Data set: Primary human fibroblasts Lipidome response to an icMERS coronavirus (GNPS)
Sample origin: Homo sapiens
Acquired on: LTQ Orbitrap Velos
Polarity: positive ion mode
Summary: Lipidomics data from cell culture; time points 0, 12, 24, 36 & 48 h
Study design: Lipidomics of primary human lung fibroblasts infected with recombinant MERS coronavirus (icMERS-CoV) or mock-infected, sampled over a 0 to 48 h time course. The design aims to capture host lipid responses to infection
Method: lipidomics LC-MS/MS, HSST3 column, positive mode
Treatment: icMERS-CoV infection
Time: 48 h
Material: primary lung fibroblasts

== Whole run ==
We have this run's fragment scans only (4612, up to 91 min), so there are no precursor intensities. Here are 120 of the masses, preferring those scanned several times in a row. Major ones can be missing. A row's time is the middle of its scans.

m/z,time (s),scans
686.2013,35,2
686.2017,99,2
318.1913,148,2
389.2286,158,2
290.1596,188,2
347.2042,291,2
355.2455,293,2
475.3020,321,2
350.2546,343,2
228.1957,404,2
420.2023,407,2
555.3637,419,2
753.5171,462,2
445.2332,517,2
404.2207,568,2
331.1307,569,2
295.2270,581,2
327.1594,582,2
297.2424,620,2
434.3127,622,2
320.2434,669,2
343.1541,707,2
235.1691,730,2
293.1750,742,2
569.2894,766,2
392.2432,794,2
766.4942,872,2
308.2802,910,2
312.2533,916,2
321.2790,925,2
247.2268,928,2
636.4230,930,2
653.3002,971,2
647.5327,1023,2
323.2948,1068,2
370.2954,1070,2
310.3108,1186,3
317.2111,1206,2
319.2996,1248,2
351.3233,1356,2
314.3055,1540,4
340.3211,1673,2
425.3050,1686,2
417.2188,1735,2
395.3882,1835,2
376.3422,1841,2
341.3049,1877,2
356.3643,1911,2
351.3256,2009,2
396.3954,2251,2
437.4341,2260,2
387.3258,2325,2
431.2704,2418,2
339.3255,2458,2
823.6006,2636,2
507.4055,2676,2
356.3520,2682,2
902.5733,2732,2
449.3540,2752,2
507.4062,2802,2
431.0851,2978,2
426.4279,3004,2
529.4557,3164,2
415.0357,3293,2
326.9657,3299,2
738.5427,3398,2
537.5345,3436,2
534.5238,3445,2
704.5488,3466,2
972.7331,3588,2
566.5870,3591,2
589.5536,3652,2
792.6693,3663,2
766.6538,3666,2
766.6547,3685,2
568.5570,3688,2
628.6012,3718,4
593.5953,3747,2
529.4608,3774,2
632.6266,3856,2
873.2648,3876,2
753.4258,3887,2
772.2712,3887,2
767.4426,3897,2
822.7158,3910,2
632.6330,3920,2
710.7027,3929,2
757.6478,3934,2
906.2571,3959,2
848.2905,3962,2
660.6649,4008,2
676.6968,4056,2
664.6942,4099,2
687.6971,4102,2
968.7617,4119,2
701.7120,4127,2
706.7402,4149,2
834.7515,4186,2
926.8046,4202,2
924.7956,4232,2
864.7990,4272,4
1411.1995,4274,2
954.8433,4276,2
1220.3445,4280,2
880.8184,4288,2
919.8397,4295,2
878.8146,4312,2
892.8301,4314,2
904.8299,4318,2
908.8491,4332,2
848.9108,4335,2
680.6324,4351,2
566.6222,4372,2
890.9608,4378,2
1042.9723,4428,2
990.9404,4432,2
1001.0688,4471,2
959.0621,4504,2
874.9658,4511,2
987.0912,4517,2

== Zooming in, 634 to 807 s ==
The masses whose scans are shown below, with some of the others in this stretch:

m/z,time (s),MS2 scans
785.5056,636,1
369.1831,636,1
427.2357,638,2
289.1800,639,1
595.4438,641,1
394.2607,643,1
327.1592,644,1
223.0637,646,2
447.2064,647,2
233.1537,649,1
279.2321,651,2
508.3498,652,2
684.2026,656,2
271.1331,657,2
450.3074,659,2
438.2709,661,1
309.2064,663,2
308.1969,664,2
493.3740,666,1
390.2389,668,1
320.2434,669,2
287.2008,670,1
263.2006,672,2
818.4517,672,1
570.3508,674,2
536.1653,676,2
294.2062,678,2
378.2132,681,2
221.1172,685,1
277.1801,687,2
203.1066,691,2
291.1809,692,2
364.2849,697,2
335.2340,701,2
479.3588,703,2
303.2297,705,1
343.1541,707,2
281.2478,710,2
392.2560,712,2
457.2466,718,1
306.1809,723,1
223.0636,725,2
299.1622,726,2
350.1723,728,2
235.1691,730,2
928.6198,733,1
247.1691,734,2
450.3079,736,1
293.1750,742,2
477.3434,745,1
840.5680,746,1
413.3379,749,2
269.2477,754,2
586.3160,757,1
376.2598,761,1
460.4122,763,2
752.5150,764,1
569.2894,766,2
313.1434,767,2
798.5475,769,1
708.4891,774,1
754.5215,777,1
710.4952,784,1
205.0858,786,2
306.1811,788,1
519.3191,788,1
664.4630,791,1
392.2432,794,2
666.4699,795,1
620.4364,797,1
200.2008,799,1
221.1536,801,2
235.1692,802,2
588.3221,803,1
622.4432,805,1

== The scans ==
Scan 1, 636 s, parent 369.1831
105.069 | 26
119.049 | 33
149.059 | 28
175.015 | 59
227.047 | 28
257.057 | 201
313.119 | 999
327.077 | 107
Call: Best ion formula, uncertain: C21H25N2O4+.
Peaks:
  257.057 = C13H9N2O4+ loss of C8H16
  313.119 = C17H17N2O4+ loss of C4H8

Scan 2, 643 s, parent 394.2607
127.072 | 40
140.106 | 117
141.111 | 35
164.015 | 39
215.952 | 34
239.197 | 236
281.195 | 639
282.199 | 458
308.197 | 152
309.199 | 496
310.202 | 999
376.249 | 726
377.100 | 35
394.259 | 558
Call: C21H34N3O4+; most likely C21H33N3O4 as [M+H]+. No structure assigned. What was isolated is the M+2 isotope of that ion.

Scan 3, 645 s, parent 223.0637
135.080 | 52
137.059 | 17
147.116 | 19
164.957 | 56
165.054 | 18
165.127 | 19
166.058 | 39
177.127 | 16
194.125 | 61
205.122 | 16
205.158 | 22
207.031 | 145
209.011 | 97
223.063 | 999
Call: Reads as siloxane background ion. This scan alone may not settle the call.

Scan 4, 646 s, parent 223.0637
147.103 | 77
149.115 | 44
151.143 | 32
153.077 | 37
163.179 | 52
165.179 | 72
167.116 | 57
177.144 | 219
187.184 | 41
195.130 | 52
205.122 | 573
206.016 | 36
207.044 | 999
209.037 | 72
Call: Reads as siloxane background ion. This scan alone may not settle the call.

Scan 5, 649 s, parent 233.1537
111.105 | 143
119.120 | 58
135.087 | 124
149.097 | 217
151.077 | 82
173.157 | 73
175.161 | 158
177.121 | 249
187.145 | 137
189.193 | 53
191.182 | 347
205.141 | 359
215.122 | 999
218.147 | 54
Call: Best ion formula, uncertain: C15H21O2+. This scan alone may not settle the call. Much of the strong signal is not assigned to this ion.

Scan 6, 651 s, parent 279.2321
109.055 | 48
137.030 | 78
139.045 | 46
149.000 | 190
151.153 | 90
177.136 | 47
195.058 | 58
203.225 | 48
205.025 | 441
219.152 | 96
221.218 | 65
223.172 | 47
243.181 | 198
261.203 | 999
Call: Ion formula C18H31O2+; adduct and structure open. This scan alone may not settle the call. Much of the strong signal is not assigned to this ion.

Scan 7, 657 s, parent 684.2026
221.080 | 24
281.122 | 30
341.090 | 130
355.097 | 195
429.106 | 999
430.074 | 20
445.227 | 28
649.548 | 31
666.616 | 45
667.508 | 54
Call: Reads as siloxane background ion. This scan alone may not settle the call.

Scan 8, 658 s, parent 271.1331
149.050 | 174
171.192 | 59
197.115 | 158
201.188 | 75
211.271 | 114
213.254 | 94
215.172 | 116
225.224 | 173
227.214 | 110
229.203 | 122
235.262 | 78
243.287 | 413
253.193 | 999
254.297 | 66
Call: Ion formula C17H19O3+; adduct and structure open. This scan alone may not settle the call. Much of the strong signal is not assigned to this ion.

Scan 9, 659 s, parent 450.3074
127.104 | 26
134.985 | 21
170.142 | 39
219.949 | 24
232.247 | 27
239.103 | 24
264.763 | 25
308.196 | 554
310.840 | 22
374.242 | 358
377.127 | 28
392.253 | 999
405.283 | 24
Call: No formula scored well. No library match.

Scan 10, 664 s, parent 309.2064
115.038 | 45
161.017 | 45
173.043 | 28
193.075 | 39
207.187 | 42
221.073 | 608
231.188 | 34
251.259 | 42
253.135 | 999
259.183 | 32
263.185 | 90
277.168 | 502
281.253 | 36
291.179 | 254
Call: Ion formula C18H29O4+; adduct and structure open. This scan alone may not settle the call. Much of the strong signal is not assigned to this ion.

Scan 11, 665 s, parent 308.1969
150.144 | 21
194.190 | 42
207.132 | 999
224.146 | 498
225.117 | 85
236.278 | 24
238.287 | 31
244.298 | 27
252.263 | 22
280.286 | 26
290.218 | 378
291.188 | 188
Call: Best ion formula, uncertain: C16H26N3O3+. Much of the strong signal is not assigned to this ion.

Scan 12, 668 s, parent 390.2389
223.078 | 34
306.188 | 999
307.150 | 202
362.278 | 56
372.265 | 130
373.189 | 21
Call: Best ion formula, uncertain: C21H32N3O4+. This scan alone may not settle the call.

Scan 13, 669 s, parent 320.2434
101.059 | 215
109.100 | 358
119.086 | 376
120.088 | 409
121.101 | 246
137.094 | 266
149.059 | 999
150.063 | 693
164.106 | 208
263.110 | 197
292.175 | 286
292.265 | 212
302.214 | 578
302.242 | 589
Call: By mass alone: 119.086 C9H11+. No formula scored well. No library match.

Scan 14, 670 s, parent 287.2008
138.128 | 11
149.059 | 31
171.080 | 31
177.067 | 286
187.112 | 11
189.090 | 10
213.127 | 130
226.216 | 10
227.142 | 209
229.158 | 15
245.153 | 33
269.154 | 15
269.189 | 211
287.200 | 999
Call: C19H27O2+; most likely C19H26O2 as [M+H]+. No structure assigned.
Peaks:
  149.059 = C9H9O2+ loss of C10H18
  171.080 = C12H11O+ loss of C7H16O
  213.127 = C15H17O+ loss of C4H10O
  227.142 = C16H19O+ loss of C3H8O
  229.158 = C16H21O+ loss of C3H6O
  245.153 = C16H21O2+ loss of C3H6
  269.189 = C19H25O+ loss of H2O
  287.200 = precursor

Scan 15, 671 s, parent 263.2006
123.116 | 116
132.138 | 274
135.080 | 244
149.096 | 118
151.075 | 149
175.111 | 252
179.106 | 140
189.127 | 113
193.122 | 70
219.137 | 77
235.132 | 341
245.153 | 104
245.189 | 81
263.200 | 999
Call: Best ion formula, uncertain: C17H27O2+.
Peaks:
  123.116 = C9H15+ loss of C8H12O2
  135.080 = C9H11O+ loss of C8H16O
  149.096 = C10H13O+ loss of C7H14O
  151.075 = C9H11O2+ loss of C8H16
  175.111 = C12H15O+ loss of C5H12O
  179.106 = C11H15O2+ loss of C6H12
  189.127 = C13H17O+ loss of C4H10O
  193.122 = C12H17O2+ loss of C5H10
  219.137 = C14H19O2+ loss of C3H8
  245.189 = C17H25O+ loss of H2O
  263.200 = precursor

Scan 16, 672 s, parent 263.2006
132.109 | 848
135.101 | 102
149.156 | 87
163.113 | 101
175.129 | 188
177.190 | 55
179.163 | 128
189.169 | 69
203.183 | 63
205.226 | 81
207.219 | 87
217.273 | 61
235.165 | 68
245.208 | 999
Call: Best ion formula, uncertain: C17H27O2+. This scan alone may not settle the call. Much of the strong signal is not assigned to this ion.

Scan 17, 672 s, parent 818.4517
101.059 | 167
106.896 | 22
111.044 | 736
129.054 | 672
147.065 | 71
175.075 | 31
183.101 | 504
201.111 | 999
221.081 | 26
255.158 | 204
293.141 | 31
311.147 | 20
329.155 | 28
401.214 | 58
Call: [M+NH4]+ of C40H64O16; best candidate, uncertain: O=C1CCCCC(=O)OCCCCOC(=O)CCCCC(=O)OCCCCOC(=O)CCCCC(=O)OCCCCOC(=O)CCCCC(=O)OCCCCO1.
Peaks:
  101.059 = C5H9O2+
  111.044 = C6H7O2+
  129.054 = C6H9O3+
  147.065 = C6H11O4+
  183.101 = C10H15O3+
  201.111 = C10H17O4+
  255.158 = C14H23O4+
  401.214 = C20H33O8+
Chance of each structure for C40H64O16 [M+NH4]+:
  0.60 O=C1CCCCC(=O)OCCCCOC(=O)CCCCC(=O)OCCCCOC(=O)CCCCC(=O)OCCCCOC(=O)CCCCC(=O)OCCCCO1
  0.40 not listed

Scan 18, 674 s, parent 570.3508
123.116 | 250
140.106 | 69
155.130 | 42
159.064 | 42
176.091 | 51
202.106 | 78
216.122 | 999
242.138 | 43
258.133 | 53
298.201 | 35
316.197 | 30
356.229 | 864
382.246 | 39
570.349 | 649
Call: By mass alone: 123.116 C9H15+. Tentative formulas, best first: C26H52NO12+, score 0.12. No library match.

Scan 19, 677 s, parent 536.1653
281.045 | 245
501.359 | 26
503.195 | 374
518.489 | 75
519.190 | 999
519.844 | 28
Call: Reads as siloxane background ion. This scan alone may not settle the call.

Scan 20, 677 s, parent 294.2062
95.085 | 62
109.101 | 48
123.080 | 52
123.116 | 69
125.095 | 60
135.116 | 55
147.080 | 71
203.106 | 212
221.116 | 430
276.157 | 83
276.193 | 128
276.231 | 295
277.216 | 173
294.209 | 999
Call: By mass alone: 135.116 C10H15+, 123.116 C9H15+, 109.101 C8H13+, 95.085 C7H11+. No formula scored well. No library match.

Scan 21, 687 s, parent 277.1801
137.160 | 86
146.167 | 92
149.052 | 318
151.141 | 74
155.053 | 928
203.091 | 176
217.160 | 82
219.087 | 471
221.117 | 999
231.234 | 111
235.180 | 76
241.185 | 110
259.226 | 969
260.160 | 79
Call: Ion formula C17H25O3+; adduct and structure open. This scan alone may not settle the call. Much of the strong signal is not assigned to this ion.

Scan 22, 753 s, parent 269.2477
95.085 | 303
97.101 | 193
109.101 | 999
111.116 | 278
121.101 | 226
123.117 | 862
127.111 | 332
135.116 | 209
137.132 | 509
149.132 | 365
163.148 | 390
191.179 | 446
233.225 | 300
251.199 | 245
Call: C17H33O2+; most likely C17H32O2 as [M+H]+. No structure assigned.
Peaks:
  95.085 = C7H11+ loss of C10H22O2
  97.101 = C7H13+ loss of C10H20O2
  109.101 = C8H13+ loss of C9H20O2
  111.116 = C8H15+ loss of C9H18O2
  121.101 = C9H13+
  123.117 = C9H15+ loss of C8H18O2
  127.111 = C8H15O+ loss of C9H18O
  135.116 = C10H15+
  137.132 = C10H17+ loss of C7H16O2
  191.179 = C14H23+
  233.225 = C17H29+ loss of 2 H2O

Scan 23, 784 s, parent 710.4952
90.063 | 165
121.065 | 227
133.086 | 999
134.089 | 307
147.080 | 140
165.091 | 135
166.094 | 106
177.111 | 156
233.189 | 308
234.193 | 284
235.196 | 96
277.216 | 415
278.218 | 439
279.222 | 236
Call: Best ion formula, uncertain: C36H70NO12+. What was isolated is the M+2 isotope of that ion.

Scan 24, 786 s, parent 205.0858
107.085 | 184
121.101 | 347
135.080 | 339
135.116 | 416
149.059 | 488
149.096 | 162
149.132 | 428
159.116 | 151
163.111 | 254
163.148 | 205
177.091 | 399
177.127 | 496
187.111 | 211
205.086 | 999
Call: Best ion formula, uncertain: C12H13O3+.
Peaks:
  107.085 = C8H11+ loss of C4H2O3
  121.101 = C9H13+ loss of C3O3
  135.080 = C9H11O+ loss of C3H2O2
  149.059 = C9H9O2+ loss of C3H4O
  149.096 = C10H13O+ loss of C2O2
  177.091 = C11H13O2+ loss of CO
  205.086 = precursor
Chance of each structure for C12H14O4 [M+H-H2O]+:
  0.17 4-(4-ethoxyphenyl)-4-oxobutanoic acid, CCOc1ccc(C(=O)CCC(=O)O)cc1
  0.83 not listed

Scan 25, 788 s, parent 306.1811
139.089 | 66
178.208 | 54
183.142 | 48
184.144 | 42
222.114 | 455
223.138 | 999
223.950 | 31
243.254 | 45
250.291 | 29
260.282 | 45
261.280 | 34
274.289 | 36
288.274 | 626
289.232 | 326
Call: Best ion formula, uncertain: C16H24N3O3+. This scan alone may not settle the call.

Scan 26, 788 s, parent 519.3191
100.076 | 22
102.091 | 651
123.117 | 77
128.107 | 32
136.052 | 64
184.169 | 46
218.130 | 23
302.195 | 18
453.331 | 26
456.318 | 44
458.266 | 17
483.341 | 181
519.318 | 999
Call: Mass differences fit HCl to 483.341. By mass alone: 123.117 C9H15+. No formula scored well. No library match.

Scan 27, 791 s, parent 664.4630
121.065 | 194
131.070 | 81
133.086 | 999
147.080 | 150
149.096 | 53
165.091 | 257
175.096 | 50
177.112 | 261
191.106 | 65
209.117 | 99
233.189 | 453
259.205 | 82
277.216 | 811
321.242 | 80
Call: [M+NH4]+ of C34H62O11; a weak lead is Oxtoxynol-10, CC(C)(C)CC(C)(C)c1ccc(OCCOCCOCCOCCOCCOCCOCCOCCOCCOCCO)cc1 or something close to it. Likely class: Benzene and substituted derivatives.
Peaks:
  121.065 = C8H9O+
  131.070 = C6H11O3+
  133.086 = C6H13O3+
  147.080 = C10H11O+
  149.096 = C10H13O+
  165.091 = C10H13O2+
  175.096 = C8H15O4+
  177.112 = C8H17O4+
  191.106 = C12H15O2+
  209.117 = C12H17O3+
  233.189 = C16H25O+
  259.205 = C18H27O+
  277.216 = C18H29O2+
  321.242 = C20H33O3+
Chance of each structure for C34H62O11 [M+NH4]+:
  0.32 Oxtoxynol-10, CC(C)(C)CC(C)(C)c1ccc(OCCOCCOCCOCCOCCOCCOCCOCCOCCOCCO)cc1
  0.09 CCCCCCCCc1ccc(OCCOCCOCCOCCOCCOCCOCCOCCOCCOCCO)cc1
  0.03 CCCCCC(C)(C)c1ccc(OCCOCCOCCOCCOCCOCCOCCOCCOCCOCCO)cc1
  0.56 not listed

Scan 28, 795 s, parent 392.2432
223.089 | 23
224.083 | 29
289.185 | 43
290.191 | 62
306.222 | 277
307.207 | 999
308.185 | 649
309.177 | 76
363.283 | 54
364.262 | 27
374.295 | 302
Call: Best ion formula, uncertain: C22H34NO5+. This scan alone may not settle the call.

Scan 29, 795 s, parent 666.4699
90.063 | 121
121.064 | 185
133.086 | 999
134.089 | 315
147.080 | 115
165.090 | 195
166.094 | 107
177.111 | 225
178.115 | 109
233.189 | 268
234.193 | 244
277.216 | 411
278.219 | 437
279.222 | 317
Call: C34H66NO11+; most likely C34H62O11 as [M+NH4]+. No structure assigned. What was isolated is the M+2 isotope of that ion.

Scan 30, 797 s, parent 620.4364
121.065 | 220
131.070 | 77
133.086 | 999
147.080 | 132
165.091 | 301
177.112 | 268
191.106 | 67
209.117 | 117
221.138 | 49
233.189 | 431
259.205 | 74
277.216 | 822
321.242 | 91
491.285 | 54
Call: [M+NH4]+ of C32H58O10; a weak lead is CCCCCCCCc1ccc(OCCOCCOCCOCCOCCOCCOCCOCCOCCO)cc1 or something close to it. Likely class: Benzene and substituted derivatives.
Peaks:
  121.065 = C8H9O+
  131.070 = C6H11O3+
  133.086 = C6H13O3+
  147.080 = C10H11O+
  165.091 = C10H13O2+
  177.112 = C8H17O4+
  191.106 = C12H15O2+
  209.117 = C12H17O3+
  221.138 = C10H21O5+
  233.189 = C16H25O+
  259.205 = C18H27O+
  277.216 = C18H29O2+
  321.242 = C20H33O3+
  491.285 = C24H43O10+ loss of C8H19N

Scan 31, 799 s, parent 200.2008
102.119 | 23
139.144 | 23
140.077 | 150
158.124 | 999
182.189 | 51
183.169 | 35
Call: Best ion formula, uncertain: C12H26NO+. Much of the strong signal is not assigned to this ion.

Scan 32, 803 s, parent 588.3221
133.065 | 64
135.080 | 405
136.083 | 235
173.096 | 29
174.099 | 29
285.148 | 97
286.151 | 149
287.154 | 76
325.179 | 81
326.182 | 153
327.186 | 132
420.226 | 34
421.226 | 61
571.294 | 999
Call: Best ion formula, uncertain: C36H44NO6+. What was isolated is the M+2 isotope of that ion.

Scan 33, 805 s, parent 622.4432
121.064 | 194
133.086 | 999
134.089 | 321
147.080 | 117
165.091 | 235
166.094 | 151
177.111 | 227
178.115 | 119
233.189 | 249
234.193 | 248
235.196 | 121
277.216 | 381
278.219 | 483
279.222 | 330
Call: C32H62NO10+; most likely C32H58O10 as [M+NH4]+. No structure assigned. What was isolated is the M+2 isotope of that ion.

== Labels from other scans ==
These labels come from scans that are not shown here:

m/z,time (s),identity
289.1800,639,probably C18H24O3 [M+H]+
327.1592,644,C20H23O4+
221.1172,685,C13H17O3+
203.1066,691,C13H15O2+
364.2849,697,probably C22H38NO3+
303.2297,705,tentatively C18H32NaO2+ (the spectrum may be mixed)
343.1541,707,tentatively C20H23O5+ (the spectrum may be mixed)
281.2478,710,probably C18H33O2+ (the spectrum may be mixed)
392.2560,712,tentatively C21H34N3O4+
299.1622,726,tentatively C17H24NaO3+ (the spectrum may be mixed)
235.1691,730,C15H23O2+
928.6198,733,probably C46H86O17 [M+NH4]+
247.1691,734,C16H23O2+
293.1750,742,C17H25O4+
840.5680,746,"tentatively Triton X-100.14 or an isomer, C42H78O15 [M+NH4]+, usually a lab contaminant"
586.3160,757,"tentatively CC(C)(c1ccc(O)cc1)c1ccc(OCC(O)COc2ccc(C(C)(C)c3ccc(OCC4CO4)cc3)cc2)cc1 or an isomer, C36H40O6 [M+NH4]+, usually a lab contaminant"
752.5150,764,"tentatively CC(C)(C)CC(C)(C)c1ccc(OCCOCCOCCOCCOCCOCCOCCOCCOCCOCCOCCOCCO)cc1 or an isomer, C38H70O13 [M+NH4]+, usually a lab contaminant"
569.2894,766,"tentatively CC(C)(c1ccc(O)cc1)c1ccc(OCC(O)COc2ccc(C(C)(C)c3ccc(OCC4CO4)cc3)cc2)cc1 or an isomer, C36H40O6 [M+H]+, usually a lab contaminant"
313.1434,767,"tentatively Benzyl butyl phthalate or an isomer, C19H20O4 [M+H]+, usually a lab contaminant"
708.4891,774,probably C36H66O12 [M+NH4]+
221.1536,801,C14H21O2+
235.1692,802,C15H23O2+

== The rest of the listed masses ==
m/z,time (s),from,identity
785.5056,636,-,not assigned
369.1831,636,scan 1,tentatively C21H25N2O4+
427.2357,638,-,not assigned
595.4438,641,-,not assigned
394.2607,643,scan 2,perhaps an isotope peak of C21H34N3O4+
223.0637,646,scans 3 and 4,probably a siloxane background ion
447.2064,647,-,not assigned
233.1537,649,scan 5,tentatively C15H21O2+ (the spectrum may be mixed)
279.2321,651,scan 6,probably C18H31O2+ (the spectrum may be mixed)
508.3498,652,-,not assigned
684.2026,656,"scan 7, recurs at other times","probably a siloxane background ion (perhaps background, or a peak's tail)"
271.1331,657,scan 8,probably C17H19O3+ (the spectrum may be mixed)
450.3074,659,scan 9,not assigned
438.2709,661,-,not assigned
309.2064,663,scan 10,probably C18H29O4+ (the spectrum may be mixed)
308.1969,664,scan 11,tentatively C16H26N3O3+ (the spectrum may be mixed)
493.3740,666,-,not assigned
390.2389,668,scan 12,tentatively C21H32N3O4+
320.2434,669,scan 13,not assigned
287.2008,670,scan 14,probably C19H26O2 [M+H]+
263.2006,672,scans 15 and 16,tentatively C17H27O2+
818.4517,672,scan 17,"tentatively O=C1CCCCC(=O)OCCCCOC(=O)CCCCC(=O)OCCCCOC(=O)CCCCC(=O)OCCCCOC(=O)CCCCC(=O)OCCCCO1, C40H64O16 [M+NH4]+, usually a lab contaminant"
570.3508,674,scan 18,not assigned
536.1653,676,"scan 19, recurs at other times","probably a siloxane background ion (perhaps background, or a peak's tail)"
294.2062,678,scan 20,not assigned
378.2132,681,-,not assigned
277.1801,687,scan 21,probably C17H25O3+ (the spectrum may be mixed)
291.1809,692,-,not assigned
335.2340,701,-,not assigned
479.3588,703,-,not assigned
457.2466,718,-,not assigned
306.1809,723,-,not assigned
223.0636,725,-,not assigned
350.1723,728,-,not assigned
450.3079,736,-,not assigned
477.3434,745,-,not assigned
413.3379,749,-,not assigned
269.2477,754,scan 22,probably C17H32O2 [M+H]+
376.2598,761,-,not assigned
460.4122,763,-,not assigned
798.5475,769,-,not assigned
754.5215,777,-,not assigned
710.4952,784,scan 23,perhaps an isotope peak of C36H70NO12+
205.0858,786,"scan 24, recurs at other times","tentatively C12H13O3+ (perhaps background, or a peak's tail)"
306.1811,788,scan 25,tentatively C16H24N3O3+
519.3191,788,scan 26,not assigned
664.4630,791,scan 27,"tentatively Oxtoxynol-10 or an isomer, C34H62O11 [M+NH4]+, usually a lab contaminant"
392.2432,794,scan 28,tentatively C22H34NO5+
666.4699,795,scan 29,perhaps an isotope peak of C34H66NO11+
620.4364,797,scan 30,"tentatively CCCCCCCCc1ccc(OCCOCCOCCOCCOCCOCCOCCOCCOCCO)cc1 or an isomer, C32H58O10 [M+NH4]+, usually a lab contaminant"
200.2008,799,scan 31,tentatively C12H26NO+ (the spectrum may be mixed)
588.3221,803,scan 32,perhaps an isotope peak of C36H44NO6+
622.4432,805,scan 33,perhaps an isotope peak of C32H62NO10+